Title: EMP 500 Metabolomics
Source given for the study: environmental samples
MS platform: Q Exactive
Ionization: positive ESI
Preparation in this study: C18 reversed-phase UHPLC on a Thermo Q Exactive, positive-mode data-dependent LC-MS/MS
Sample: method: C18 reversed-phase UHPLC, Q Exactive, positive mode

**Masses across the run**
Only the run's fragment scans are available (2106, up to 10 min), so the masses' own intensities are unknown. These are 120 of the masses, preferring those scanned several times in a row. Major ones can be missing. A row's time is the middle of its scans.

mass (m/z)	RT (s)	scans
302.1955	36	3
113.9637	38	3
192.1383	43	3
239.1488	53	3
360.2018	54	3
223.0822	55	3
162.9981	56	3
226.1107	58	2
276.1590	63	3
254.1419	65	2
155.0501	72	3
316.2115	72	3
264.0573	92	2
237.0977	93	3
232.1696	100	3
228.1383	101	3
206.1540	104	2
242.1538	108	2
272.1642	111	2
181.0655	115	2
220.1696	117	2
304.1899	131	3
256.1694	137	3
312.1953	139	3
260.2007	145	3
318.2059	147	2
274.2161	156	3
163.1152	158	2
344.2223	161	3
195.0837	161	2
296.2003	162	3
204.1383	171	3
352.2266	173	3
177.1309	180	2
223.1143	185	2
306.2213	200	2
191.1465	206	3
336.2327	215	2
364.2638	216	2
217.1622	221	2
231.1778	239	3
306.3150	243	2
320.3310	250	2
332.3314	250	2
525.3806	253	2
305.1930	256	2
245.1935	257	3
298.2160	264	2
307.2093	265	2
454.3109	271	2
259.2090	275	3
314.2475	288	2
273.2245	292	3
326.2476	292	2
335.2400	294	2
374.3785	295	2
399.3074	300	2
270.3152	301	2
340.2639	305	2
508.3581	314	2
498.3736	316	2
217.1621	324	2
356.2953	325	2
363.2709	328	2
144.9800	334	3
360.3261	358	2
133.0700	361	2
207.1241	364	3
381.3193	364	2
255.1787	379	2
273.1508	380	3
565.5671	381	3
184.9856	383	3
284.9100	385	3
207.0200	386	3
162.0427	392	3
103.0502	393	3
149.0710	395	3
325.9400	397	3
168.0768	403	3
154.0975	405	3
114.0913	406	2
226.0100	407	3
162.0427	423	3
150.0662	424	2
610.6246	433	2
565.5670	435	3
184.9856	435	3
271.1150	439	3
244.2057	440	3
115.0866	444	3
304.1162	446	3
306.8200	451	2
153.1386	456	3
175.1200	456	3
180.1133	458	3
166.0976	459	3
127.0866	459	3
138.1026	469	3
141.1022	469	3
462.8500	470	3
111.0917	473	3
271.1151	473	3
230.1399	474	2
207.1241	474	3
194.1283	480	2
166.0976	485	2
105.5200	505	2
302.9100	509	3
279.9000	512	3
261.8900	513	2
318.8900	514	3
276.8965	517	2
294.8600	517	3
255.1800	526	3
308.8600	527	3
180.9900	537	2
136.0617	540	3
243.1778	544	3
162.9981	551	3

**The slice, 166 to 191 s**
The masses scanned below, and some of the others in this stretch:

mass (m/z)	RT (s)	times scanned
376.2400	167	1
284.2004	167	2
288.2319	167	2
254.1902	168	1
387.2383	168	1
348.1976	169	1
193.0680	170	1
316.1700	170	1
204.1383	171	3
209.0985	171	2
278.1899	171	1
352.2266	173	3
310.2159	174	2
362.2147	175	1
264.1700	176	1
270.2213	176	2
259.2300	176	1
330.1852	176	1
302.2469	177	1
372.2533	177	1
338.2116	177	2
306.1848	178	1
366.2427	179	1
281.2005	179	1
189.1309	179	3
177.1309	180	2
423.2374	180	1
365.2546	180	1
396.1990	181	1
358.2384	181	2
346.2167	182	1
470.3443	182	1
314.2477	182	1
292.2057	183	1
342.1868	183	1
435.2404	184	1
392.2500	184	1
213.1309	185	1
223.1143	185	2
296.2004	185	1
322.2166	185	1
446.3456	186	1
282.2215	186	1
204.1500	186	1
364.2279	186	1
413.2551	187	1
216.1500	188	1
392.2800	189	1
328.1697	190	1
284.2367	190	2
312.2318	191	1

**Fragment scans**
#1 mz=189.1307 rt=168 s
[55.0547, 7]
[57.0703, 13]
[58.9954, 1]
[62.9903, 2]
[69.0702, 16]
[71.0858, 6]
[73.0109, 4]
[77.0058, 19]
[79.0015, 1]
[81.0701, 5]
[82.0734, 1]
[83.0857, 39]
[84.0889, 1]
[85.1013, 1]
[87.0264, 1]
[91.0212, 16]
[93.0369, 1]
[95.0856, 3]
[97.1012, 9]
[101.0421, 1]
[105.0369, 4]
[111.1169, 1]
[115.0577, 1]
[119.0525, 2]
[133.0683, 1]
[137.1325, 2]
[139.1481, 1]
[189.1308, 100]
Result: Likely formula C10H20OS ([M+H]+, ion C10H21OS+). Confidence 0.91.
Fragment ions: 55.0547 C4H7+ | 57.0703 C4H9+ | 62.9903 CH3OS+ | 69.0702 C5H9+ | 71.0858 C5H11+ | 73.0109 C3H5S+ | 77.0058 C2H5OS+ | 81.0701 C6H9+ | 83.0857 C6H11+ | 91.0212 C3H7OS+ (C7H14 lost) | 95.0856 C7H11+ | 97.1012 C7H13+ (C3H8OS lost) | 105.0369 C4H9OS+ (C6H12 lost) | 119.0525 C5H11OS+ (C5H10 lost) | 137.1325 C10H17+ | 189.1308 C10H21OS+ precursor

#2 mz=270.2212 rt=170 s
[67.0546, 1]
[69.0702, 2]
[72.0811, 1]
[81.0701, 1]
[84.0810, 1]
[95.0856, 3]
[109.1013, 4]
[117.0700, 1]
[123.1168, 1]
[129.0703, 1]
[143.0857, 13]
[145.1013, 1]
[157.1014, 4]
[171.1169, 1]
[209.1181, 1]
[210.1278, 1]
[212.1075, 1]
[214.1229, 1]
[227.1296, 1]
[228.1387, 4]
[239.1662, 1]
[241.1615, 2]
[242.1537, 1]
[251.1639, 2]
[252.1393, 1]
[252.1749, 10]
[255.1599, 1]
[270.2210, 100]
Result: Composition C19H28N+; not identified further. Confidence 0.95.
Fragment ions: 67.0546 C5H7+ | 69.0702 C5H9+ | 72.0811 C4H10N+ | 81.0701 C6H9+ | 84.0810 C5H10N+ | 95.0856 C7H11+ | 109.1013 C8H13+ | 117.0700 C9H9+ | 123.1168 C9H15+ | 129.0703 C10H9+ | 143.0857 C11H11+ | 145.1013 C11H13+ | 157.1014 C12H13+ | 171.1169 C13H15+ (C6H13N lost) | 270.2210 C19H28N+ precursor

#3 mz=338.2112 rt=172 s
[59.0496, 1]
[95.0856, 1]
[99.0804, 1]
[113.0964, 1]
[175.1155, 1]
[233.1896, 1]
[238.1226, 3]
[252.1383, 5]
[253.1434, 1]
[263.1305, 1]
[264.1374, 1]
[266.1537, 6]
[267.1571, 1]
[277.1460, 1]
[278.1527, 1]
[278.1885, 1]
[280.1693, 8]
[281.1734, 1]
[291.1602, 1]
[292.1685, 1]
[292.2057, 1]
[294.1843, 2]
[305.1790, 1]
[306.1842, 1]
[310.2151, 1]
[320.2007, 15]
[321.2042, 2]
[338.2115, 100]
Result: Likely formula C22H27NO2 ([M+H]+, ion C22H28NO2+). Confidence 0.86.
Fragment ions: 95.0856 C7H11+ | 99.0804 C6H11O+ | 113.0964 C7H13O+ | 233.1896 C16H25O+ | 238.1226 C16H16NO+ | 252.1383 C17H18NO+ (C5H10O lost) | 266.1537 C18H20NO+ (C4H8O lost) | 278.1527 C19H20NO+ (C3H8O lost) | 280.1693 C19H22NO+ (C3H6O lost) | 292.1685 C20H22NO+ (C2H6O lost) | 292.2057 C21H26N+ (CH2O2 lost) | 294.1843 C20H24NO+ (C2H4O lost) | 310.2151 C21H28NO+ (CO lost) | 320.2007 C22H26NO+ (H2O lost) | 338.2115 C22H28NO2+ precursor

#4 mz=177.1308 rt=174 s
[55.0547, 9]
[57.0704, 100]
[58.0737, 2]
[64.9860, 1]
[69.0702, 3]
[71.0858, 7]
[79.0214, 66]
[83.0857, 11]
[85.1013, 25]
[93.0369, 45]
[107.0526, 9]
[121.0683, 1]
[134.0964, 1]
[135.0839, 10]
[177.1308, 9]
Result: Likely formula C9H20OS ([M+H]+, ion C9H21OS+). Confidence 0.97.
Fragment ions: 55.0547 C4H7+ | 57.0704 C4H9+ | 71.0858 C5H11+ | 79.0214 C2H7OS+ (C7H14 lost) | 83.0857 C6H11+ | 85.1013 C6H13+ (C3H8OS lost) | 93.0369 C3H9OS+ (C6H12 lost) | 107.0526 C4H11OS+ (C5H10 lost) | 135.0839 C6H15OS+ (C3H6 lost) | 177.1308 C9H21OS+ precursor
Possible structures for C9H20OS [M+H]+ (probability): 1-hydroxysulfanylnonane, CCCCCCCCCSO 0.23 | none of these 0.77

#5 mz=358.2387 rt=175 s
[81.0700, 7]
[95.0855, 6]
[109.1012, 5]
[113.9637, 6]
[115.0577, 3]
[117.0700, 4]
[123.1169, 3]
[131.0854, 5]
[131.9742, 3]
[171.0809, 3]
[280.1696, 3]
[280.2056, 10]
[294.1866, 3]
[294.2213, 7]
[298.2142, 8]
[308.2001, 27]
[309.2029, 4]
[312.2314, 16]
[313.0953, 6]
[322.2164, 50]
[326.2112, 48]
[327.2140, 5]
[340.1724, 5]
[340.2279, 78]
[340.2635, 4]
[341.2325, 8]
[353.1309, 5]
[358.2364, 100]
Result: Likely formula C22H31NO3 ([M+H]+, ion C22H32NO3+). Confidence 0.83.
Fragment ions: 81.0700 C6H9+ | 95.0855 C7H11+ | 109.1012 C8H13+ | 117.0700 C9H9+ | 123.1169 C9H15+ | 131.0854 C10H11+ | 280.1696 C19H22NO+ | 280.2056 C20H26N+ (C2H6O3 lost) | 294.2213 C21H28N+ (CH2O2 + H2O lost) | 308.2001 C21H26NO+ | 312.2314 C21H30NO+ (CH2O2 lost) | 322.2164 C22H28NO+ (2 H2O lost) | 326.2112 C21H28NO2+ (CH4O lost) | 340.2279 C22H30NO2+ (H2O lost) | 358.2364 C22H32NO3+ precursor
Possible structures for C22H31NO3 [M+H]+ (probability): Epostane, CC1(O)CCC2C3CCC45OC4(C)C(O)=C(C#N)CC5(C)C3CCC21C 0.23 | none of these 0.77

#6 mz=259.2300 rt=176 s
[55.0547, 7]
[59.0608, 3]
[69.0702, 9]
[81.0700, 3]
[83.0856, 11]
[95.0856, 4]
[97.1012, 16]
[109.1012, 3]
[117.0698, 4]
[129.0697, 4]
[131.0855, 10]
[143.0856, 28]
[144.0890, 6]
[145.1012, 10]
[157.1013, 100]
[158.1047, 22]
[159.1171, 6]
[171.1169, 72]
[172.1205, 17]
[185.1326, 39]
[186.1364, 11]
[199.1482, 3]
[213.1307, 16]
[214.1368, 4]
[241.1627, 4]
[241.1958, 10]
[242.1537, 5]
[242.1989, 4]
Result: Fragments with one fitting formula: 55.0547 C4H7+.

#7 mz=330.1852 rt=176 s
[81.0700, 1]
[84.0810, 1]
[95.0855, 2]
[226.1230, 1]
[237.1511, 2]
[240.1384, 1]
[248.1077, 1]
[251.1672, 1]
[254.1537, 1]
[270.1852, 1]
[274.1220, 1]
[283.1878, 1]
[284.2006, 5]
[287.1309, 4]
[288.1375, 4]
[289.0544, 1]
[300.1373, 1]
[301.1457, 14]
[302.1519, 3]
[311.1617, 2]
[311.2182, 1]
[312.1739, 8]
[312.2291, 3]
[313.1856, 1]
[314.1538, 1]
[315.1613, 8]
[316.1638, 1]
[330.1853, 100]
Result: Tentative composition C23H24NO+. Confidence 0.81.
Fragment ions: 81.0700 C6H9+ | 84.0810 C5H10N+ | 95.0855 C7H11+ | 226.1230 C15H16NO+ | 237.1511 C17H19N+• | 240.1384 C16H18NO+ (C7H6 lost) | 248.1077 C17H14NO+ (C6H10 lost) | 254.1537 C17H20NO+ (C6H4 lost) | 274.1220 C19H16NO+ (C4H8 lost) | 287.1309 C20H17NO+• | 288.1375 C20H18NO+ (C3H6 lost) | 300.1373 C21H18NO+ (C2H6 lost) | 301.1457 C21H19NO+• | 312.1739 C23H22N+ (H2O lost) | 314.1538 C22H20NO+ (CH4 lost) | 315.1613 C22H21NO+• | 330.1853 C23H24NO+ precursor

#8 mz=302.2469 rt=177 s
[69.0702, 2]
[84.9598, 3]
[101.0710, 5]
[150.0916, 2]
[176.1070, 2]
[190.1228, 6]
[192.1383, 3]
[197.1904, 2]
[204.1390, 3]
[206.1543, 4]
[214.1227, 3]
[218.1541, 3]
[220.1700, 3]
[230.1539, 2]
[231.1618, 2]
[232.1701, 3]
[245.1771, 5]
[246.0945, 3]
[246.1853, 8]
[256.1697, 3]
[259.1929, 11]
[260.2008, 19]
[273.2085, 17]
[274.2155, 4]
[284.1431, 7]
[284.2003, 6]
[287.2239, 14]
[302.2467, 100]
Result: Likely formula C20H31NO ([M+H]+, ion C20H32NO+). Confidence 0.85.
Fragment ions: 69.0702 C5H9+ | 150.0916 C9H12NO+ | 176.1070 C11H14NO+ | 190.1228 C12H16NO+ | 192.1383 C12H18NO+ | 197.1904 C13H25O+ | 204.1390 C13H18NO+ (C7H14 lost) | 206.1543 C13H20NO+ (C7H12 lost) | 218.1541 C14H20NO+ (C6H12 lost) | 220.1700 C14H22NO+ (C6H10 lost) | 230.1539 C15H20NO+ (C5H12 lost) | 231.1618 C15H21NO+• | 232.1701 C15H22NO+ (C5H10 lost) | 245.1771 C16H23NO+• | 246.1853 C16H24NO+ (C4H8 lost) | 259.1929 C17H25NO+• | 260.2008 C17H26NO+ (C3H6 lost) | 273.2085 C18H27NO+• | 274.2155 C18H28NO+ (C2H4 lost) | 287.2239 C19H29NO+• | 302.2467 C20H32NO+ precursor

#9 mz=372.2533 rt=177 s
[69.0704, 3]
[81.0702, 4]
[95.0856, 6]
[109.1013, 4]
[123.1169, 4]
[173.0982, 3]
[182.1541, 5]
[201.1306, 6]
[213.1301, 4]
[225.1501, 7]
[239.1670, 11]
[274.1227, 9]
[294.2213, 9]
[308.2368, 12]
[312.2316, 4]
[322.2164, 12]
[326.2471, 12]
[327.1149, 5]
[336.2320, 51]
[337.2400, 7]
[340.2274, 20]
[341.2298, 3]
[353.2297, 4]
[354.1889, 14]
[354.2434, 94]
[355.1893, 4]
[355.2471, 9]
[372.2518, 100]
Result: Likely formula C23H33NO3 ([M+H]+, ion C23H34NO3+). Confidence 0.85.
Fragment ions: 81.0702 C6H9+ | 95.0856 C7H11+ | 109.1013 C8H13+ | 123.1169 C9H15+ | 182.1541 C11H20NO+ | 239.1670 C17H21N+• | 294.2213 C21H28N+ (C2H6O3 lost) | 308.2368 C22H30N+ (CH2O2 + H2O lost) | 322.2164 C22H28NO+ | 326.2471 C22H32NO+ (CH2O2 lost) | 336.2320 C23H30NO+ (2 H2O lost) | 340.2274 C22H30NO2+ (CH4O lost) | 354.2434 C23H32NO2+ (H2O lost) | 372.2518 C23H34NO3+ precursor

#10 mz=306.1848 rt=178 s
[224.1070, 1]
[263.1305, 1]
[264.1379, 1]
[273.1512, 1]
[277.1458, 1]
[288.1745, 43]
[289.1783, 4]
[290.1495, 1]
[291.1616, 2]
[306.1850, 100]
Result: Tentative composition C21H24NO+. Confidence 0.68.
Fragment ions: 288.1745 C21H22N+ (H2O lost) | 306.1850 C21H24NO+ precursor
Possible structures for C21H23NO [M+H]+ (probability): CN1CCC(C2(O)c3ccccc3C=Cc3ccccc32)CC1 0.22 | Diferidin, OC(C#CCN1CCCCC1)(c1ccccc1)c1ccccc1 0.13 | 1-[2-(2,2,4,5-tetramethyl-1H-quinolin-6-yl)phenyl]ethanone, CC(=O)c1ccccc1-c1ccc2c(c1C)C(C)=CC(C)(C)N2 0.09 | none of these 0.56

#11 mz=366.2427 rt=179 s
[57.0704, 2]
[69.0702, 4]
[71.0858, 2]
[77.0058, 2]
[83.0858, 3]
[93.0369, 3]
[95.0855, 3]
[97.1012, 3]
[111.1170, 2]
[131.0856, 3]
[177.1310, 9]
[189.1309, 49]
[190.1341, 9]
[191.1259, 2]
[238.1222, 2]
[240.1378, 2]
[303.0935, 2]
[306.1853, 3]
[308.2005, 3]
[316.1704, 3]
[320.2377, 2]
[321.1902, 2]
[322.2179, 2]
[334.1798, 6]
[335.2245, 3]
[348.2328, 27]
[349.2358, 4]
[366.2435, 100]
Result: Tentative composition C24H32NO2+.

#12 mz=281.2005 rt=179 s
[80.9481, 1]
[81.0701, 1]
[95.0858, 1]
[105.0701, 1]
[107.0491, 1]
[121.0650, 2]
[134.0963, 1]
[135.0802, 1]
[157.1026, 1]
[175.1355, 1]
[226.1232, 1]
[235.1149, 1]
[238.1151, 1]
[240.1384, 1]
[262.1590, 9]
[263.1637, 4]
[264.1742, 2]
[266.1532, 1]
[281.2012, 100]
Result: Precursor loses NH3 to 264.1742. Fragments with one fitting formula: 134.0963 C9H12N+, 105.0701 C8H9+, 95.0858 C7H11+, 81.0701 C6H9+.

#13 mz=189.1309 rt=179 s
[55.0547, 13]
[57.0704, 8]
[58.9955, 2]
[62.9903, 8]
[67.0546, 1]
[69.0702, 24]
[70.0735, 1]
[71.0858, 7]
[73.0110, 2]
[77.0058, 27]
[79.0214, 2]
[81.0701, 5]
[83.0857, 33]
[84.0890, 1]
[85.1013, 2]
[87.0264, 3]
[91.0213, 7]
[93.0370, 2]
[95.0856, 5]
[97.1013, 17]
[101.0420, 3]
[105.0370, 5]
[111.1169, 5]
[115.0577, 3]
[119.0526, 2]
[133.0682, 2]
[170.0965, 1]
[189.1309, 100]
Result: Likely formula C10H20OS ([M+H]+, ion C10H21OS+). Confidence 0.91.
Fragment ions: 55.0547 C4H7+ | 57.0704 C4H9+ | 58.9955 C2H3S+ | 62.9903 CH3OS+ | 67.0546 C5H7+ | 69.0702 C5H9+ | 71.0858 C5H11+ | 73.0110 C3H5S+ | 77.0058 C2H5OS+ | 79.0214 C2H7OS+ | 81.0701 C6H9+ | 83.0857 C6H11+ | 85.1013 C6H13+ | 87.0264 C4H7S+ | 91.0213 C3H7OS+ (C7H14 lost) | 93.0370 C3H9OS+ (C7H12 lost) | 95.0856 C7H11+ | 97.1013 C7H13+ (C3H8OS lost) | 101.0420 C5H9S+ (C5H12O lost) | 105.0370 C4H9OS+ (C6H12 lost) | 111.1169 C8H15+ (C2H6OS lost) | 115.0577 C6H11S+ (C4H10O lost) | 119.0526 C5H11OS+ (C5H10 lost) | 133.0682 C6H13OS+ (C4H8 lost) | 189.1309 C10H21OS+ precursor

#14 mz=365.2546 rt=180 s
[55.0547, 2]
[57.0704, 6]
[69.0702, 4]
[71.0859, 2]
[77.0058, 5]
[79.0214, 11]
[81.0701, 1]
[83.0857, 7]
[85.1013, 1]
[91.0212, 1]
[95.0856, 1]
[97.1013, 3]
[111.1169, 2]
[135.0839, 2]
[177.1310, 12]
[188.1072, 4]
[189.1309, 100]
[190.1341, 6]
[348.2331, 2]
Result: Candidate ion formulas, none certain: C19H41O2S2+, score 0.27. Fragments with one fitting formula: 83.0857 C6H11+, 57.0704 C4H9+.

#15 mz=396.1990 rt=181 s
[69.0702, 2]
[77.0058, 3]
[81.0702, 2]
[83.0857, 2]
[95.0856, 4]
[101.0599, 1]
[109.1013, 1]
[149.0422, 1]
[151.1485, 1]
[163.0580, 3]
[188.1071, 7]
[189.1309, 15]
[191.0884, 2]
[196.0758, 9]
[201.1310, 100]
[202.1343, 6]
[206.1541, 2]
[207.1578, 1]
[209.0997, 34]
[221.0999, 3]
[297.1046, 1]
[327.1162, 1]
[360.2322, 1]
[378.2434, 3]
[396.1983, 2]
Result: Candidate ion formulas, none certain: C24H30NO2S+, score 0.76. Under C24H30NO2S+: fragment formulas: 209.0997 C12H17OS+, 201.1310 C11H21OS+, 196.0758 C13H10NO+, 189.1309 C10H21OS+, 188.1071 C12H14NO+, 95.0856 C7H11+.

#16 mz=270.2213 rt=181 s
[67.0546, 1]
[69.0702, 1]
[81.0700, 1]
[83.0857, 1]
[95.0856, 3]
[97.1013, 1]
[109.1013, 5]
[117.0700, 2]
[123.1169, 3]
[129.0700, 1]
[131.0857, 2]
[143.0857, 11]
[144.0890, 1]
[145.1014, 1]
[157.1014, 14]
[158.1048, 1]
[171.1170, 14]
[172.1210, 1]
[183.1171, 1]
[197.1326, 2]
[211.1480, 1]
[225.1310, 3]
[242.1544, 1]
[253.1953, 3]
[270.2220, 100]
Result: Composition C19H28N+; not identified further. Confidence 0.95.
Fragment ions: 67.0546 C5H7+ | 69.0702 C5H9+ | 81.0700 C6H9+ | 83.0857 C6H11+ | 95.0856 C7H11+ | 97.1013 C7H13+ | 109.1013 C8H13+ | 117.0700 C9H9+ | 123.1169 C9H15+ | 129.0700 C10H9+ | 131.0857 C10H11+ | 143.0857 C11H11+ | 145.1014 C11H13+ | 157.1014 C12H13+ | 171.1170 C13H15+ (C6H13N lost) | 183.1171 C14H15+ (C5H13N lost) | 197.1326 C15H17+ (C4H11N lost) | 211.1480 C16H19+ (C3H9N lost) | 253.1953 C19H25+ (NH3 lost) | 270.2220 C19H28N+ precursor

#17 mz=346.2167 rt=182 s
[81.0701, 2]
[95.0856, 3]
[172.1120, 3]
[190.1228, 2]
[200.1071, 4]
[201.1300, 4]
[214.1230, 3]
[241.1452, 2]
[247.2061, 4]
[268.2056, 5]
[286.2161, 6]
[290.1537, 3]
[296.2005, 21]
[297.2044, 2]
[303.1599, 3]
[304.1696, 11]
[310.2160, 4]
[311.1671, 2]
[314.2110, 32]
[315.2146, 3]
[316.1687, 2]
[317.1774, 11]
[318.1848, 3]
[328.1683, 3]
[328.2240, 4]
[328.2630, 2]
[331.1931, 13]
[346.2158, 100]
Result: Tentative composition C24H28NO+. Confidence 0.56.
Fragment ions: 81.0701 C6H9+ | 95.0856 C7H11+ | 172.1120 C12H14N+ | 190.1228 C12H16NO+ | 200.1071 C13H14NO+ | 214.1230 C14H16NO+ | 290.1537 C20H20NO+ (C4H8 lost) | 296.2005 C20H26NO+ (C4H2 lost) | 304.1696 C21H22NO+ (C3H6 lost) | 316.1687 C22H22NO+ (C2H6 lost) | 317.1774 C22H23NO+• | 318.1848 C22H24NO+ (C2H4 lost) | 331.1931 C23H25NO+• | 346.2158 C24H28NO+ precursor

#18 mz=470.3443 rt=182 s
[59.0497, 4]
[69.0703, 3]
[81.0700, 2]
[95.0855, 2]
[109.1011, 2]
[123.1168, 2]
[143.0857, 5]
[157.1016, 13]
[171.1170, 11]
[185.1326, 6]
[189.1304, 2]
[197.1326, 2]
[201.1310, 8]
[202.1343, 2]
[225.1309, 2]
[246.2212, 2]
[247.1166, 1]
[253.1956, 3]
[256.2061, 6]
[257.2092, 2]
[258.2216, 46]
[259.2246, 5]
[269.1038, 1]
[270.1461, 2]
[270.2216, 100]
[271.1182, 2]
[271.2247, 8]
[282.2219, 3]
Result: Fragments with one fitting formula: 171.1170 C13H15+, 157.1016 C12H13+.

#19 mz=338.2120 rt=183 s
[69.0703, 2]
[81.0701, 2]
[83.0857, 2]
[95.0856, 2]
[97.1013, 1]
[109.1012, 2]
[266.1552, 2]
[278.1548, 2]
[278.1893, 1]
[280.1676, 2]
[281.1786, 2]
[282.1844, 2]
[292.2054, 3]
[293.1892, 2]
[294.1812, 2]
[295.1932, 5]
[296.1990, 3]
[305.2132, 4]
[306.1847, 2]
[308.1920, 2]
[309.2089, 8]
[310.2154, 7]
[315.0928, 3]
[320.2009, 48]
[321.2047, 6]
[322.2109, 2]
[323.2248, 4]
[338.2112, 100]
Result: Likely formula C22H27NO2 ([M+H]+, ion C22H28NO2+). Confidence 0.86.
Fragment ions: 69.0703 C5H9+ | 81.0701 C6H9+ | 83.0857 C6H11+ | 95.0856 C7H11+ | 282.1844 C19H24NO+ (C3H4O lost) | 292.2054 C21H26N+ (CH2O2 lost) | 295.1932 C20H25NO+• | 309.2089 C21H27NO+• | 310.2154 C21H28NO+ (CO lost) | 320.2009 C22H26NO+ (H2O lost) | 338.2112 C22H28NO2+ precursor

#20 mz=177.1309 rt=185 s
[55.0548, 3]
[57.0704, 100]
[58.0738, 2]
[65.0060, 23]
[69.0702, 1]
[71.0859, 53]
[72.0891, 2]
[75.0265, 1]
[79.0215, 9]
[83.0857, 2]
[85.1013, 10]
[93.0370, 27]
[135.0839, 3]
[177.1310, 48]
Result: Likely formula C9H20OS ([M+H]+, ion C9H21OS+). Confidence 0.83.
Fragment ions: 57.0704 C4H9+ | 65.0060 CH5OS+ | 71.0859 C5H11+ | 79.0215 C2H7OS+ (C7H14 lost) | 85.1013 C6H13+ (C3H8OS lost) | 93.0370 C3H9OS+ (C6H12 lost) | 177.1310 C9H21OS+ precursor

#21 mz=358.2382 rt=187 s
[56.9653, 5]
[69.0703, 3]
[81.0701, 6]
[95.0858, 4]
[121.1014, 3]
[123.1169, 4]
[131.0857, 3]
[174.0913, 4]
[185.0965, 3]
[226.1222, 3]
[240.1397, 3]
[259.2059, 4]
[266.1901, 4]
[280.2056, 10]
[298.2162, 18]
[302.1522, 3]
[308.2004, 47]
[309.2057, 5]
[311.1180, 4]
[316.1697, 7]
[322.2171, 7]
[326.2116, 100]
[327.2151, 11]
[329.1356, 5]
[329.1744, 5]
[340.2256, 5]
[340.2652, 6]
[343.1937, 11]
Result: Likely formula C22H31NO3 ([M+H]+, ion C22H32NO3+). Confidence 0.86.
Fragment ions: 81.0701 C6H9+ | 123.1169 C9H15+ | 259.2059 C18H27O+ (C4H5NO2 lost) | 280.2056 C20H26N+ (C2H6O3 lost) | 298.2162 C20H28NO+ (C2H4O2 lost) | 308.2004 C21H26NO+ | 322.2171 C22H28NO+ (2 H2O lost) | 326.2116 C21H28NO2+ (CH4O lost) | 340.2256 C22H30NO2+ (H2O lost)

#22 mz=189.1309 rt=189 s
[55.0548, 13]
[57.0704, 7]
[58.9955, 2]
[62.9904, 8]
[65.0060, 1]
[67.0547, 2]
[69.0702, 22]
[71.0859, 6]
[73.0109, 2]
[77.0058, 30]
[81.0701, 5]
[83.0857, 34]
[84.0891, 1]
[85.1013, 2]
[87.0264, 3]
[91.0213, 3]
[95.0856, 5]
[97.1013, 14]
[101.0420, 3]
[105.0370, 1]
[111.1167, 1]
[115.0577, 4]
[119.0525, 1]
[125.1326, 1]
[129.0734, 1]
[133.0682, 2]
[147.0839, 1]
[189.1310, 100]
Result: Likely formula C10H20OS ([M+H]+, ion C10H21OS+). Confidence 0.91.
Fragment ions: 55.0548 C4H7+ | 57.0704 C4H9+ | 58.9955 C2H3S+ | 62.9904 CH3OS+ | 67.0547 C5H7+ | 69.0702 C5H9+ | 71.0859 C5H11+ | 73.0109 C3H5S+ | 77.0058 C2H5OS+ | 81.0701 C6H9+ | 83.0857 C6H11+ | 85.1013 C6H13+ | 87.0264 C4H7S+ | 91.0213 C3H7OS+ (C7H14 lost) | 95.0856 C7H11+ | 97.1013 C7H13+ (C3H8OS lost) | 101.0420 C5H9S+ (C5H12O lost) | 115.0577 C6H11S+ (C4H10O lost) | 133.0682 C6H13OS+ (C4H8 lost) | 189.1310 C10H21OS+ precursor

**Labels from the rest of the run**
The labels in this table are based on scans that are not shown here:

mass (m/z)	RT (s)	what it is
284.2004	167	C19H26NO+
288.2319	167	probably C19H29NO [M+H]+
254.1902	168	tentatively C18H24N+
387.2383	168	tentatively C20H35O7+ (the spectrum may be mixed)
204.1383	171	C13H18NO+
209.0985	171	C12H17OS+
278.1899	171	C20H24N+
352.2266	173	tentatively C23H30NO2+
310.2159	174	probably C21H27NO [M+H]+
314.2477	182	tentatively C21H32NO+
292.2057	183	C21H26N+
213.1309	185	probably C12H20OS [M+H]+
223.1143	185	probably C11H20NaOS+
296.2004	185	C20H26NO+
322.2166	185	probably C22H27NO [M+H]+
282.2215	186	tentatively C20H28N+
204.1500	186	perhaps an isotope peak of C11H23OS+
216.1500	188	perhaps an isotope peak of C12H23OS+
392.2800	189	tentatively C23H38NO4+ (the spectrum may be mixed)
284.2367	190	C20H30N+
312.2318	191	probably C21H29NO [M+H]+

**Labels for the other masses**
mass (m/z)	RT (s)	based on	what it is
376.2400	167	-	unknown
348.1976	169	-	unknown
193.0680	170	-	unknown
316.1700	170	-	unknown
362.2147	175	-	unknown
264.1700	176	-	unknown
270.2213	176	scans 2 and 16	C19H28N+
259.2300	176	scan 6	unknown
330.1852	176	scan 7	tentatively C23H24NO+
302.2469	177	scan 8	probably C20H31NO [M+H]+
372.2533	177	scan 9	probably C23H33NO3 [M+H]+
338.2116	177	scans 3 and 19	probably C22H27NO2 [M+H]+
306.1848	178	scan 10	tentatively C21H24NO+
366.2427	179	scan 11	tentatively C24H32NO2+
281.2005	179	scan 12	unknown
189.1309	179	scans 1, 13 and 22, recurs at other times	probably C10H20OS [M+H]+ (perhaps background, or a peak's tail)
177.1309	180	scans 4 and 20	probably C9H20OS [M+H]+
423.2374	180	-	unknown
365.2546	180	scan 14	unknown
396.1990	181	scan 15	unknown
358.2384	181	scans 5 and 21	probably C22H31NO3 [M+H]+
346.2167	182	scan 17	tentatively C24H28NO+
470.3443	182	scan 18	unknown
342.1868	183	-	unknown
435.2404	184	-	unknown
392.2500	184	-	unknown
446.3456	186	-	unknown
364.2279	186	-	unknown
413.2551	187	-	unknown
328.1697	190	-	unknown